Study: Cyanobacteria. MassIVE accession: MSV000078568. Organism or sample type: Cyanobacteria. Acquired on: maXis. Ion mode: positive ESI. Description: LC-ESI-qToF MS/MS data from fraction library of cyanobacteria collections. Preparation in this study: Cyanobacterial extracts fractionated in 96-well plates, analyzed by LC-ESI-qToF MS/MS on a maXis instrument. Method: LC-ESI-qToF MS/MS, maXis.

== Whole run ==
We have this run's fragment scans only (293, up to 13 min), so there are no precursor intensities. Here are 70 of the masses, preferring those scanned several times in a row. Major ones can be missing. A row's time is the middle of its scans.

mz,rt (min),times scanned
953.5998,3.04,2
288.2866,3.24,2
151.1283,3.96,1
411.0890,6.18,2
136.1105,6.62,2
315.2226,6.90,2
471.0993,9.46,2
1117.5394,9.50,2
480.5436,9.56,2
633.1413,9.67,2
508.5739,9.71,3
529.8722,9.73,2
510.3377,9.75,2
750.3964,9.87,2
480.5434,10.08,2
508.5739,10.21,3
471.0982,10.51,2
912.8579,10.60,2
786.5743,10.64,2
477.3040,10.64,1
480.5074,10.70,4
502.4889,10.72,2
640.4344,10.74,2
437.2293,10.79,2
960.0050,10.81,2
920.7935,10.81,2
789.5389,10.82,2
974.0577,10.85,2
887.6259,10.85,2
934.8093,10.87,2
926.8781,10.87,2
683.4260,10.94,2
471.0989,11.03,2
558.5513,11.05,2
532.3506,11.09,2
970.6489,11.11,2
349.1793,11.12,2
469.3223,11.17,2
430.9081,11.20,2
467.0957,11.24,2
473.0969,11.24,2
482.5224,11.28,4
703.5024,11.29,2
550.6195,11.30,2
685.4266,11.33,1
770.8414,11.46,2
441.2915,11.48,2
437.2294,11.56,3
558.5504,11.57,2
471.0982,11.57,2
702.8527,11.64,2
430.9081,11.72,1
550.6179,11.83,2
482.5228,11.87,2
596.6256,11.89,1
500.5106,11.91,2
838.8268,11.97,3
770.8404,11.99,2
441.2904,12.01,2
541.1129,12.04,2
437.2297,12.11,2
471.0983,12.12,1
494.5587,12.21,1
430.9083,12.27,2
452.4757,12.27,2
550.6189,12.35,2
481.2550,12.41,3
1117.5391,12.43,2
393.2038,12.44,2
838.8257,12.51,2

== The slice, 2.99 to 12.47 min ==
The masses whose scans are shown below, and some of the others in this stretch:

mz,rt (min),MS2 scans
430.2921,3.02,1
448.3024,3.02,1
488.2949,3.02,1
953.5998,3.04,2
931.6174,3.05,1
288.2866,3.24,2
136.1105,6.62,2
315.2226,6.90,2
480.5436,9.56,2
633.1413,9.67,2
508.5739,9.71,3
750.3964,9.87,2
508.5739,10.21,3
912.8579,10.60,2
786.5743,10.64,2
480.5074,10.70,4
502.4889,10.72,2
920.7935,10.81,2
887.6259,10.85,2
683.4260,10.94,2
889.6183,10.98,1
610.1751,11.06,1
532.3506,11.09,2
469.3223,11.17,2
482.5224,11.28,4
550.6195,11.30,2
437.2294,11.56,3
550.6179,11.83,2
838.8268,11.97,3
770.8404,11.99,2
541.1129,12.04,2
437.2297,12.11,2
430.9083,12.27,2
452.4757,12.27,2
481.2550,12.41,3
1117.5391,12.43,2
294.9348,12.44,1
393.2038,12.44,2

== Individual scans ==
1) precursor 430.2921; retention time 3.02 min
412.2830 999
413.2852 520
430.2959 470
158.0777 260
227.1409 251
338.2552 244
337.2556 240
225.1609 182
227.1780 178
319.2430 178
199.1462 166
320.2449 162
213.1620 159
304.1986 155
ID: Best ion formula, uncertain: C26H40NO4+.
Annotated peaks:
- 199.1462: C15H19+
- 213.1620: C16H21+
- 227.1409: C16H19O+
- 227.1780: C17H23+
- 319.2430: C24H31+
- 337.2556: C24H33O+ (loss of C2H7NO3)
- 412.2830: C26H38NO3+ (loss of H2O)
- 430.2959: C26H40NO4+ (precursor)

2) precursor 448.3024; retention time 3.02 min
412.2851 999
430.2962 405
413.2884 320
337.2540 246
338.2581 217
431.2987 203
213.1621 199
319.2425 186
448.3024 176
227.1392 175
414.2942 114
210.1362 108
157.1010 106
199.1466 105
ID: Tentatively glycocholic acid, CC(CCC(=O)NCC(=O)O)C1CCC2C3C(O)CC4CC(O)CCC4(C)C3CC(O)C12C (C26H43NO6, [M+H-H2O]+).
Annotated peaks:
- 157.1010: C12H13+
- 199.1466: C15H19+
- 213.1621: C16H21+
- 319.2425: C24H31+
- 337.2540: C24H33O+
- 412.2851: C26H38NO3+ (loss of 2 H2O)
- 430.2962: C26H40NO4+ (loss of H2O)
- 448.3024: C26H42NO5+ (precursor)
Structure candidates, most likely first:
- glycocholic acid, CC(CCC(=O)NCC(=O)O)C1CCC2C3C(O)CC4CC(O)CCC4(C)C3CC(O)C12C as [M+H-H2O]+, p=0.61
- 7-oxo-glycolithocholate, CC(CCC(=O)NCC(=O)O)C1CCC2C3C(=O)CC4CC(O)CCC4(C)C3CCC12C as [M+H]+, p=0.07
- something else, p=0.32

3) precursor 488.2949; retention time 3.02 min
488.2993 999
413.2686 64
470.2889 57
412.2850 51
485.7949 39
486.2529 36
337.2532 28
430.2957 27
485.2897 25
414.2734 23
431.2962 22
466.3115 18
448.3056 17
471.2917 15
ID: Comes out with scan 2, and together they fit one molecule, C26H43NO6, as [M+H-H2O]+ there and [M+Na]+ here. [M+Na]+ of C26H43NO6; a weak lead is glycocholic acid, CC(CCC(=O)NCC(=O)O)C1CCC2C3C(O)CC4CC(O)CCC4(C)C3CC(O)C12C or something close to it. Likely class: Steroids and steroid derivatives.
Annotated peaks:
- 470.2889: C26H41NNaO5+ (loss of H2O)
- 488.2993: C26H43NNaO6+ (precursor)

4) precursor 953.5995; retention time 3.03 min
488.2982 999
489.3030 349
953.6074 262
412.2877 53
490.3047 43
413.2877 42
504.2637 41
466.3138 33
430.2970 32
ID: Appears at about the same time as scan 2, and the two masses fit one molecule, C26H43NO6, as [M+H-H2O]+ there and [2M+Na]+ here. That would make the ion C52H86N2NaO12+.

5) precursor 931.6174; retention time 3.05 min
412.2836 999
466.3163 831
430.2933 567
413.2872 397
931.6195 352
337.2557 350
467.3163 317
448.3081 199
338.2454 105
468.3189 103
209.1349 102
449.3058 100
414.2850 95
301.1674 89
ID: Comes out with scan 2, and the two masses fit one molecule, C26H43NO6, as [M+H-H2O]+ there and [2M+H]+ here. The ion is then C52H87N2O12+.
Annotated peaks:
- 338.2454: C23H32NO+
- 412.2836: C26H38NO3+
- 414.2850: C22H40NO6+
- 430.2933: C26H40NO4+
- 448.3081: C26H42NO5+
- 466.3163: C26H44NO6+
- 931.6195: C52H87N2O12+ (precursor)

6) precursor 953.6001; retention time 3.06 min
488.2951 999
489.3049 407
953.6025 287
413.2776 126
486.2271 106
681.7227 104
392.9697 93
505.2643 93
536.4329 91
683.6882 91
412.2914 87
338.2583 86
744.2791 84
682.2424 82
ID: Comes out with scan 2, and together they fit one molecule, C26H43NO6, as [M+H-H2O]+ there and [2M+Na]+ here. That would make the ion C52H86N2NaO12+.
Annotated peaks:
- 412.2914: C19H42NO8+
- 953.6025: C52H86N2NaO12+ (precursor)

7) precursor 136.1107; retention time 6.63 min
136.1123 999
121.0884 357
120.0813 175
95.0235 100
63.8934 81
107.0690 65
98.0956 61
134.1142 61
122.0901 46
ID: The ion is C9H14N+.
Annotated peaks:
- 98.0956: C6H12N+ (loss of C3H2)
- 120.0813: C8H10N+ (loss of CH4)
- 136.1123: C9H14N+ (precursor)

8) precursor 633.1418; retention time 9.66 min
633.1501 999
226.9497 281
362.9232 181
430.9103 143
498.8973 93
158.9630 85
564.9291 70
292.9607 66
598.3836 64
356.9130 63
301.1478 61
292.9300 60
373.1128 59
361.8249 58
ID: Best ion formula, uncertain: C27H30NaO16+. This scan alone may not settle the call.

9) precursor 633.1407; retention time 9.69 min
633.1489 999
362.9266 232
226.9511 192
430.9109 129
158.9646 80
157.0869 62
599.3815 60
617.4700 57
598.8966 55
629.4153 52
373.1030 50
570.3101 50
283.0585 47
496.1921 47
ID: Best ion formula, uncertain: C27H30NaO16+. This scan alone may not settle the call.

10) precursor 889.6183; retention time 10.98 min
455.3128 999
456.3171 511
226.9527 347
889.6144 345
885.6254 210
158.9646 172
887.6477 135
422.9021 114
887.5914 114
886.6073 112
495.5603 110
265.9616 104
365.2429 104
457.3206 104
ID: Best ion formula, uncertain: C46H90NaO14+. This ion alone may not settle the call.

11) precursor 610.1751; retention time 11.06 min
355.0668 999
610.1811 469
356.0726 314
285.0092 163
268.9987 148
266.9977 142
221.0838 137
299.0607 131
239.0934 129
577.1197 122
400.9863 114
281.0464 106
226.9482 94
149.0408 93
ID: Likely siloxane background ion. This scan alone may not settle the call.

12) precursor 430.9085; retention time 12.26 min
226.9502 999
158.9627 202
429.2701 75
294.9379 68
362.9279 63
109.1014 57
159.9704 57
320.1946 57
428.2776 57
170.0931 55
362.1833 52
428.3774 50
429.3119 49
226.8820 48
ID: Likely inorganic or metal-containing ion.

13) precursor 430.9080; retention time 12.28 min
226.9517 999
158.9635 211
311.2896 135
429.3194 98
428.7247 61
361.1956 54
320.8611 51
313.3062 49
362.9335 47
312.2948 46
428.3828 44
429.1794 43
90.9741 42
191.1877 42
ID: Likely inorganic or metal-containing ion.

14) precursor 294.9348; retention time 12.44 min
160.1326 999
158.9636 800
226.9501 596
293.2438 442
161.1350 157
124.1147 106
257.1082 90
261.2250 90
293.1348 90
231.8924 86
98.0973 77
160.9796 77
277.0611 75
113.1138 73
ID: Likely inorganic or metal-containing ion.

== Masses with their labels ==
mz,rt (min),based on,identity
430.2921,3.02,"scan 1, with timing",probably [M+H-2H2O]+ of the molecule that gives 488.2949 (tentatively glycocholic acid or an isomer)
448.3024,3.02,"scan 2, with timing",probably [M+H-H2O]+ of the molecule that gives 488.2949 (tentatively glycocholic acid or an isomer)
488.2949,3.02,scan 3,"tentatively glycocholic acid or an isomer, C26H43NO6 [M+Na]+"
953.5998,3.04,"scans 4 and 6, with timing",probably [2M+Na]+ of the molecule that gives 488.2949 (tentatively glycocholic acid or an isomer)
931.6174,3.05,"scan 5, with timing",probably [2M+H]+ of the molecule that gives 488.2949 (tentatively glycocholic acid or an isomer)
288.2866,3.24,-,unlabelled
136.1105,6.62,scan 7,C9H14N+
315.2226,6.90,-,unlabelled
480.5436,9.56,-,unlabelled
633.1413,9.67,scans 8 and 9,tentatively C27H30NaO16+
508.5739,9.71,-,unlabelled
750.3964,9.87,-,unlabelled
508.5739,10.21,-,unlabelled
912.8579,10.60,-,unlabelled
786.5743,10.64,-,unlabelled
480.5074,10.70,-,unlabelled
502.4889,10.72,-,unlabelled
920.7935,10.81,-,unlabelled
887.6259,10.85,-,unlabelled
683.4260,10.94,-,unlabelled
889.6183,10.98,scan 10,tentatively C46H90NaO14+
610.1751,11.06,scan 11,probably a siloxane background ion
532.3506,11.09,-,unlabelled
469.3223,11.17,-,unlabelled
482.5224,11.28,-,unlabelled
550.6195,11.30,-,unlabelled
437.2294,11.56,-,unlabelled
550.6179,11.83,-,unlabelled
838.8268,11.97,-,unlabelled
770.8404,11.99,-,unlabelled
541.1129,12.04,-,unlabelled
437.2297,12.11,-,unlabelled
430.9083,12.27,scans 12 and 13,probably an inorganic or metal-containing ion
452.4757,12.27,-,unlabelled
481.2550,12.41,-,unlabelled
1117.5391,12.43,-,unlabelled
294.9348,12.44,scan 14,probably an inorganic or metal-containing ion
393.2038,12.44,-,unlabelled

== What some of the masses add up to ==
- At 3.02 min, 5 masses probably come from one molecule, tentatively glycocholic acid or an isomer (C26H43NO6): 488.2949 [M+Na]+, 448.3024 [M+H-H2O]+, 430.2921 [M+H-2H2O]+, 931.6174 [2M+H]+ and 953.5998 [2M+Na]+.